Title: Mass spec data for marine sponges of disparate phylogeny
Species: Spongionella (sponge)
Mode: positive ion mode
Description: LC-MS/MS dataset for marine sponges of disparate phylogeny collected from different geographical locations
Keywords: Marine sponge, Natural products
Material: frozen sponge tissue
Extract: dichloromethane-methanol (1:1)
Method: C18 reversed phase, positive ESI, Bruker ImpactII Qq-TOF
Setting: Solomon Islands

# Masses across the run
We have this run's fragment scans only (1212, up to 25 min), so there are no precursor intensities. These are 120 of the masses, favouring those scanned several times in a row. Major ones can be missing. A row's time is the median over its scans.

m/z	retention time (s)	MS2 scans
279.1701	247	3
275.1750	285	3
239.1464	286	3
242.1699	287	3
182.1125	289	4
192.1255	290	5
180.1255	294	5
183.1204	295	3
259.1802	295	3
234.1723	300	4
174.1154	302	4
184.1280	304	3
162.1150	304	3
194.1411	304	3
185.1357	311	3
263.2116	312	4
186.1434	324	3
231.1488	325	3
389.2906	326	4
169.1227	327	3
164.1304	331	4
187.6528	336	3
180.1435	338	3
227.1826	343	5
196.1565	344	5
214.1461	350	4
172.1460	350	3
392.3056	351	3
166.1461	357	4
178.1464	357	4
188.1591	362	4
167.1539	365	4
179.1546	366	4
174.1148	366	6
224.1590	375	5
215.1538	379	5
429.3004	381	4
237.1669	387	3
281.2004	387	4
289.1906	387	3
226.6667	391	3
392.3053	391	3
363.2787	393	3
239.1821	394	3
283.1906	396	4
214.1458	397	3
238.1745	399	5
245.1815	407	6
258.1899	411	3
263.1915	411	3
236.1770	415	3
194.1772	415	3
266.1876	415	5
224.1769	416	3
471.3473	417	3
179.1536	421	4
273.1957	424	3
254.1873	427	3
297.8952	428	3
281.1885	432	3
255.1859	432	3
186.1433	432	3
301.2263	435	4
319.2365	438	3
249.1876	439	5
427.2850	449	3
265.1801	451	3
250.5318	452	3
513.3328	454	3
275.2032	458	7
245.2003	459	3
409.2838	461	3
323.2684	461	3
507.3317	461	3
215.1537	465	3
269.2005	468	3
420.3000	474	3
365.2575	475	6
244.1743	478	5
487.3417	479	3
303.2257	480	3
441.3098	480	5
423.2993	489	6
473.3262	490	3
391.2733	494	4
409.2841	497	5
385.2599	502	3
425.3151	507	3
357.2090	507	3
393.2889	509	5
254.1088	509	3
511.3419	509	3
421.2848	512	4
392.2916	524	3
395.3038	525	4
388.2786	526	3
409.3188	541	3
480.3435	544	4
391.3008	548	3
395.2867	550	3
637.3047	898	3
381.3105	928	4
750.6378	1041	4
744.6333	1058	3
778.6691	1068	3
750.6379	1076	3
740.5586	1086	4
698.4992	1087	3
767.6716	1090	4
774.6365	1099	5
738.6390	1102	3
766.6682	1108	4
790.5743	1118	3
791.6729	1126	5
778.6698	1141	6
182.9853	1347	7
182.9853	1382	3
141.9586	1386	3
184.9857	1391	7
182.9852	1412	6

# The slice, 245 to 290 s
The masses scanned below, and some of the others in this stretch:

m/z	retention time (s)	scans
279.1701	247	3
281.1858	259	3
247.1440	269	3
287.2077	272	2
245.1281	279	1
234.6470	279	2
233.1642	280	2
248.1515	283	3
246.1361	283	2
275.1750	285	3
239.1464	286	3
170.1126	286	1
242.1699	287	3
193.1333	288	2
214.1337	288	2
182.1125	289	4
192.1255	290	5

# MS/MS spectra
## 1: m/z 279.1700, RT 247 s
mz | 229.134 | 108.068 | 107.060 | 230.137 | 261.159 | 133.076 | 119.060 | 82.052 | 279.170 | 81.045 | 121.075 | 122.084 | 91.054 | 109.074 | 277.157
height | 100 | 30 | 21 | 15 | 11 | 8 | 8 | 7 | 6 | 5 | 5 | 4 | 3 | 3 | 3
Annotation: Composition C15H23N2O3+; not identified further.
Peak formulas, by exact mass: 81.045 = C4H5N2+; 107.060 = C6H7N2+; 119.060 = C7H7N2+; 229.134 = C14H17N2O+; 261.159 = C15H21N2O2+; 279.170 = precursor

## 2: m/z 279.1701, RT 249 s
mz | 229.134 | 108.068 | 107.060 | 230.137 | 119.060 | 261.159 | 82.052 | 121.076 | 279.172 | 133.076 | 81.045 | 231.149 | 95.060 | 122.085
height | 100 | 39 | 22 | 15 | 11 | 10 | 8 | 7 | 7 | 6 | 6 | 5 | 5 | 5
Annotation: Composition C15H23N2O3+; not identified further.
Peak formulas, by exact mass: 81.045 = C4H5N2+; 95.060 = C5H7N2+; 107.060 = C6H7N2+; 119.060 = C7H7N2+; 229.134 = C14H17N2O+; 231.149 = C14H19N2O+; 261.159 = C15H21N2O2+; 279.172 = precursor

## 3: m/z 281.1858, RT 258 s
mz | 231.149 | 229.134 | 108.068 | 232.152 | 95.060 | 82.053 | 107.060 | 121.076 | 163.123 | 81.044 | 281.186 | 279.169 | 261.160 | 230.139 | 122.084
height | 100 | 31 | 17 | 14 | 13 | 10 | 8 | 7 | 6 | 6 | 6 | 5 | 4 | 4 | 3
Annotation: Ion formula probably C15H25N2O3+.
Peak formulas, by exact mass: 81.044 = C4H5N2+; 95.060 = C5H7N2+; 107.060 = C6H7N2+; 163.123 = C10H15N2+; 229.134 = C14H17N2O+; 231.149 = C14H19N2O+; 281.186 = precursor

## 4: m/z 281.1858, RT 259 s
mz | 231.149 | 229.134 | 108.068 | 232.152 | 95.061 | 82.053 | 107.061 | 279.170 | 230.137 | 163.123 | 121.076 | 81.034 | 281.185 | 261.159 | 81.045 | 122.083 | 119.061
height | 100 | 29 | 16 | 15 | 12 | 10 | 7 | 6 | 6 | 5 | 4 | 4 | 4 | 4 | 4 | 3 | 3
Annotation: Ion formula probably C15H25N2O3+.
Peak formulas, by exact mass: 95.061 = C5H7N2+; 107.061 = C6H7N2+; 163.123 = C10H15N2+; 229.134 = C14H17N2O+; 231.149 = C14H19N2O+; 281.185 = precursor

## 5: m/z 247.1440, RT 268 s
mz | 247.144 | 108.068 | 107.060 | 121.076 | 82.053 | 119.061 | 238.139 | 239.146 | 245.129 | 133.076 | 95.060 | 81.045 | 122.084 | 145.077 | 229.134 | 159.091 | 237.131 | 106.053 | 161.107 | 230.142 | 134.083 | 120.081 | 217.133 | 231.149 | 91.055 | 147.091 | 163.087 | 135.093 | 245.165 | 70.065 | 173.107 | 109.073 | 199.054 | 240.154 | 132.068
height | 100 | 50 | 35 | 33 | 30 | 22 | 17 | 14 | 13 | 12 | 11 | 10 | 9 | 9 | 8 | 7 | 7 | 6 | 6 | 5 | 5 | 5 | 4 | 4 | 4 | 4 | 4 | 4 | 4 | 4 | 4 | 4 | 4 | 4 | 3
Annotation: Ion formula probably C14H19N2O2+.
Peak formulas, by exact mass: 70.065 = C4H8N+; 81.045 = C4H5N2+; 91.055 = C7H7+; 95.060 = C5H7N2+; 107.060 = C6H7N2+; 119.061 = C7H7N2+; 120.081 = C8H10N+; 163.087 = C9H11N2O+; 173.107 = C11H13N2+; 217.133 = C13H17N2O+; 229.134 = C14H17N2O+; 247.144 = precursor

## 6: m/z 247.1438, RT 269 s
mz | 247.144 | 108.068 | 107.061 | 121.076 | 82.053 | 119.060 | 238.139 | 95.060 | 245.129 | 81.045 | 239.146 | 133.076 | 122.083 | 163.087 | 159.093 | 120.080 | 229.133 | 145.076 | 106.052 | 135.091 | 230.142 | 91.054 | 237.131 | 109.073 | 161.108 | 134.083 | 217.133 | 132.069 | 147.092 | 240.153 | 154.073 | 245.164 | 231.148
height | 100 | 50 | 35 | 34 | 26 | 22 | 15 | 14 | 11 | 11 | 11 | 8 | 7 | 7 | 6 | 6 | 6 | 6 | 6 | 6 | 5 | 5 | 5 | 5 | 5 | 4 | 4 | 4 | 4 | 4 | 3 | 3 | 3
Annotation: Ion formula probably C14H19N2O2+.
Peak formulas, by exact mass: 81.045 = C4H5N2+; 91.054 = C7H7+; 95.060 = C5H7N2+; 107.061 = C6H7N2+; 119.060 = C7H7N2+; 120.080 = C8H10N+; 163.087 = C9H11N2O+; 217.133 = C13H17N2O+; 229.133 = C14H17N2O+; 247.144 = precursor

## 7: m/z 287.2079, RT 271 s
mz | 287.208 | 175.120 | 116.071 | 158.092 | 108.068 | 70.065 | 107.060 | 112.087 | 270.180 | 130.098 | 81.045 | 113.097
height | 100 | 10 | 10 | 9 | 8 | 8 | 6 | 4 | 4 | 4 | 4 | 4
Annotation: C13H27N4O3+; most likely C13H26N4O3 as [M+H]+. No structure assigned. Class: Carboxylic acids and derivatives.
Peak formulas, by exact mass: 70.065 = C4H8N+; 81.045 = C4H5N2+; 107.060 = C6H7N2+; 112.087 = C5H10N3+; 113.097 = C7H13O+; 116.071 = C5H10NO2+; 130.098 = C5H12N3O+; 158.092 = C6H12N3O2+; 175.120 = C6H15N4O2+; 270.180 = C13H24N3O3+; 287.208 = precursor

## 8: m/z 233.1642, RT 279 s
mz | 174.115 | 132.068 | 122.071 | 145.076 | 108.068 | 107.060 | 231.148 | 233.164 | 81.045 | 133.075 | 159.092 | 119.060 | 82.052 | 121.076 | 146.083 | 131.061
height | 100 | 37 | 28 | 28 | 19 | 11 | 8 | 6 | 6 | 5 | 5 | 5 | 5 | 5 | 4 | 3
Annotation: C14H21N2O+; most likely C14H20N2O as [M+H]+. No structure assigned.
Peak formulas, by exact mass: 81.045 = C4H5N2+; 107.060 = C6H7N2+; 119.060 = C7H7N2+; 233.164 = precursor

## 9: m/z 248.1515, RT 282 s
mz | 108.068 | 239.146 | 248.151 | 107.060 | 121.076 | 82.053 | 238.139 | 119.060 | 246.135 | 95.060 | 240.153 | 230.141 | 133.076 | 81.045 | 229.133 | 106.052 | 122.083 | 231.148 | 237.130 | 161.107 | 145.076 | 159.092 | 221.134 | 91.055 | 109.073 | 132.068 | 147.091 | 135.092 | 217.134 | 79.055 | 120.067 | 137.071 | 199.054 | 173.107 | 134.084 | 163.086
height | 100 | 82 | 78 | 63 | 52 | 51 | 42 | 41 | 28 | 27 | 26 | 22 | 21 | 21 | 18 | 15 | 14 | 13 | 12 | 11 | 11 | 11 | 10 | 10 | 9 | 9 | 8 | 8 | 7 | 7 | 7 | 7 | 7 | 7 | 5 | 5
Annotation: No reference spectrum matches. Formula: undetermined. Precursor loses H2O to 230.141. By mass alone: 95.060 C5H7N2+, 81.045 C4H5N2+.

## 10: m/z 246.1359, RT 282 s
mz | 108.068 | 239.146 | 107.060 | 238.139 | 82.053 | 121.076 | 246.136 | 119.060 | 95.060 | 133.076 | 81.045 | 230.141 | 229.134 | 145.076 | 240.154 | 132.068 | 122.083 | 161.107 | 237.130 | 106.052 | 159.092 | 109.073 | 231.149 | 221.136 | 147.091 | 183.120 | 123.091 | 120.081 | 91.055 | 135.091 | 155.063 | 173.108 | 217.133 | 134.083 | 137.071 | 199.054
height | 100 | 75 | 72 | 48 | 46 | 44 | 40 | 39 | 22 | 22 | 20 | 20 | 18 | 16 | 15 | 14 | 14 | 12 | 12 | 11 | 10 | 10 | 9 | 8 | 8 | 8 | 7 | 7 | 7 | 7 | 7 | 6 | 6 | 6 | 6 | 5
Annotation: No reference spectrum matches. Formula: undetermined. By mass alone: 123.091 C7H11N2+, 95.060 C5H7N2+, 81.045 C4H5N2+.

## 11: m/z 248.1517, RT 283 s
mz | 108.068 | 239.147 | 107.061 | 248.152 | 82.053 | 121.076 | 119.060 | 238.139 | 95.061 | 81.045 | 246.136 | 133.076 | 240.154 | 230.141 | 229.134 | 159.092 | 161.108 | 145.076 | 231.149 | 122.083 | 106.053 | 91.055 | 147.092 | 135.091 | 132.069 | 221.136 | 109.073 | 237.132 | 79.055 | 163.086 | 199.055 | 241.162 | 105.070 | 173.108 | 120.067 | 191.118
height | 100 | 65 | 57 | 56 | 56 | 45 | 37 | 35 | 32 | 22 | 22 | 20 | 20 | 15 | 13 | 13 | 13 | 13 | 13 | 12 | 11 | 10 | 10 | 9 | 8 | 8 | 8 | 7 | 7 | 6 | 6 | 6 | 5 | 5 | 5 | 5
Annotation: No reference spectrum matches. Formula: undetermined. Precursor loses H2O to 230.141. By mass alone: 95.061 C5H7N2+, 81.045 C4H5N2+.

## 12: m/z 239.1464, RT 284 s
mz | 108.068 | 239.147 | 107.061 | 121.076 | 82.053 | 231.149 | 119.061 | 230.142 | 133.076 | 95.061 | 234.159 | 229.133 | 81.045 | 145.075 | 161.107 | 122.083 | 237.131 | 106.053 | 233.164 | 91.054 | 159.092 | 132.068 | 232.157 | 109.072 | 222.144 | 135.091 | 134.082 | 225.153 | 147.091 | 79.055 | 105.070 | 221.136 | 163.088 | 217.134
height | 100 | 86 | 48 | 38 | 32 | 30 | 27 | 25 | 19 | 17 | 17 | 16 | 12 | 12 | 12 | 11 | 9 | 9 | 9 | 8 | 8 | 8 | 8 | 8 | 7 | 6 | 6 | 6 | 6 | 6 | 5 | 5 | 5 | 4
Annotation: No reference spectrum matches. Formula: undetermined. By mass alone: 105.070 C8H9+, 91.054 C7H7+, 79.055 C6H7+.

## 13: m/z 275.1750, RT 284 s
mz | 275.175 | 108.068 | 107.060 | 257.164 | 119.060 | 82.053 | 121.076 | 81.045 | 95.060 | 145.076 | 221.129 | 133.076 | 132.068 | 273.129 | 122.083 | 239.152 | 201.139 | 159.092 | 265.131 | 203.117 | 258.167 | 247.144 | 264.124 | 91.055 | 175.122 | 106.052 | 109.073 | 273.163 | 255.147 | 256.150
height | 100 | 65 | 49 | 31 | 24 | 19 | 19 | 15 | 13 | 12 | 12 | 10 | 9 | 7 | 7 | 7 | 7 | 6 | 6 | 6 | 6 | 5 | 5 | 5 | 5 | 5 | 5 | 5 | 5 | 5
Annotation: C16H23N2O2+; most likely C16H22N2O2 as [M+H]+. No structure assigned.
Peak formulas, by exact mass: 81.045 = C4H5N2+; 91.055 = C7H7+; 95.060 = C5H7N2+; 107.060 = C6H7N2+; 119.060 = C7H7N2+; 175.122 = C11H15N2+; 201.139 = C13H17N2+; 203.117 = C12H15N2O+; 221.129 = C12H17N2O2+; 247.144 = C14H19N2O2+; 257.164 = C16H21N2O+; 275.175 = precursor

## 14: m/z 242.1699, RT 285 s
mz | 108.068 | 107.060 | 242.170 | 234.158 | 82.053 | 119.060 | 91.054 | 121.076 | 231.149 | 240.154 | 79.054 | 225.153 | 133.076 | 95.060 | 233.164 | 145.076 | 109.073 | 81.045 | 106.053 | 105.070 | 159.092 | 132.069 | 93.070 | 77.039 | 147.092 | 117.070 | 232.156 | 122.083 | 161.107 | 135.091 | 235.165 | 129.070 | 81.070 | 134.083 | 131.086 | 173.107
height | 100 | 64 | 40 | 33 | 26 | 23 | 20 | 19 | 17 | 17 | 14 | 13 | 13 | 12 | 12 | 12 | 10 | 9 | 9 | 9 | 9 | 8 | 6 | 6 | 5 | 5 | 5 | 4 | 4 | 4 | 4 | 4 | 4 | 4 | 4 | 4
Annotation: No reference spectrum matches. Formula: undetermined. By mass alone: 95.060 C5H7N2+, 93.070 C7H9+, 81.045 C4H5N2+, 79.054 C6H7+.

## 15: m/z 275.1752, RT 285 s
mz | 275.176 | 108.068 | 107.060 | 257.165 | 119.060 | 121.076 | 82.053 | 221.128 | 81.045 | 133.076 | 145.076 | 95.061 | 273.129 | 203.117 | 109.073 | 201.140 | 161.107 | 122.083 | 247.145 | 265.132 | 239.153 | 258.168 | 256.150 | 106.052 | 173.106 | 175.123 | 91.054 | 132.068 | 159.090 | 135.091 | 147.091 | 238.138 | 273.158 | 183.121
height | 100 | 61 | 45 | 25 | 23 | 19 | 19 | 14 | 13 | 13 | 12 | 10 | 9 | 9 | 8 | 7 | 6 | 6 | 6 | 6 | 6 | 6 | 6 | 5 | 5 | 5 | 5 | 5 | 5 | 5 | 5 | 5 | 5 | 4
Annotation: C16H23N2O2+; most likely C16H22N2O2 as [M+H]+. No structure assigned.
Peak formulas, by exact mass: 81.045 = C4H5N2+; 91.054 = C7H7+; 95.061 = C5H7N2+; 107.060 = C6H7N2+; 119.060 = C7H7N2+; 173.106 = C11H13N2+; 175.123 = C11H15N2+; 201.140 = C13H17N2+; 203.117 = C12H15N2O+; 221.128 = C12H17N2O2+; 239.153 = C16H19N2+; 247.145 = C14H19N2O2+; 257.165 = C16H21N2O+; 275.176 = precursor

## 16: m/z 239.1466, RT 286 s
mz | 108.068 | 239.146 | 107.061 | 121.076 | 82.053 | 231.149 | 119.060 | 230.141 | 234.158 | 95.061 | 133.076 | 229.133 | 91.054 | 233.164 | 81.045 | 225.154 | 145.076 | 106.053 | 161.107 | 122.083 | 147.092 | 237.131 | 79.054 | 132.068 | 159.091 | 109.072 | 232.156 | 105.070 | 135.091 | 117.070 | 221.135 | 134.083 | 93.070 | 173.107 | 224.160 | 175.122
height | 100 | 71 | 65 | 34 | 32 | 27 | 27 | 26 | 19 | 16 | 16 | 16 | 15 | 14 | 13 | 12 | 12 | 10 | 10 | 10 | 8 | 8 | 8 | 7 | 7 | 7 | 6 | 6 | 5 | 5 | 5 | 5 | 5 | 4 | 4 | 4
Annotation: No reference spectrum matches. Formula: undetermined. By mass alone: 105.070 C8H9+, 91.054 C7H7+, 79.054 C6H7+.

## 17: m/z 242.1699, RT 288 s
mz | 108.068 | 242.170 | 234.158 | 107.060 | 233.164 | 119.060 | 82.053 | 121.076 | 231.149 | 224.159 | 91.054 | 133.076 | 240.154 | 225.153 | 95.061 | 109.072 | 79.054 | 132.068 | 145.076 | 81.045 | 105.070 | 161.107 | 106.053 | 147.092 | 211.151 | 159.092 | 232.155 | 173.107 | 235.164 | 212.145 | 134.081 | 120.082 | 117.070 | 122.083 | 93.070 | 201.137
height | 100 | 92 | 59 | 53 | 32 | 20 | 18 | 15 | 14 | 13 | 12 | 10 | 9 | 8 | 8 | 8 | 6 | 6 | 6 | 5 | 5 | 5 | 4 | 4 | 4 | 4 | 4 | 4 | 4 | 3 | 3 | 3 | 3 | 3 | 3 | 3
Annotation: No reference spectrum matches. Formula: undetermined. Precursor loses H2O to 224.159. By mass alone: 95.061 C5H7N2+, 81.045 C4H5N2+, 79.054 C6H7+.

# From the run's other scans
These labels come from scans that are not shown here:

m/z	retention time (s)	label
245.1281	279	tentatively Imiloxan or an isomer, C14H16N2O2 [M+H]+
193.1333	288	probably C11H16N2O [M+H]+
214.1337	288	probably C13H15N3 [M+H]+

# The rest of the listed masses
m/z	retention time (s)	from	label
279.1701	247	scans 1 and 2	C15H23N2O3+
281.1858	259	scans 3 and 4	tentatively C15H25N2O3+
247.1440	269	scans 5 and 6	tentatively C14H19N2O2+
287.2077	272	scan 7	probably C13H26N4O3 [M+H]+
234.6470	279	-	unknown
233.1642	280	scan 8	probably C14H20N2O [M+H]+
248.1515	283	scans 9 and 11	unknown
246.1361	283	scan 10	unknown
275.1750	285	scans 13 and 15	probably C16H22N2O2 [M+H]+
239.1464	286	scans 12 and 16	unknown
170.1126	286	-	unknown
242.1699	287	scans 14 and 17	unknown
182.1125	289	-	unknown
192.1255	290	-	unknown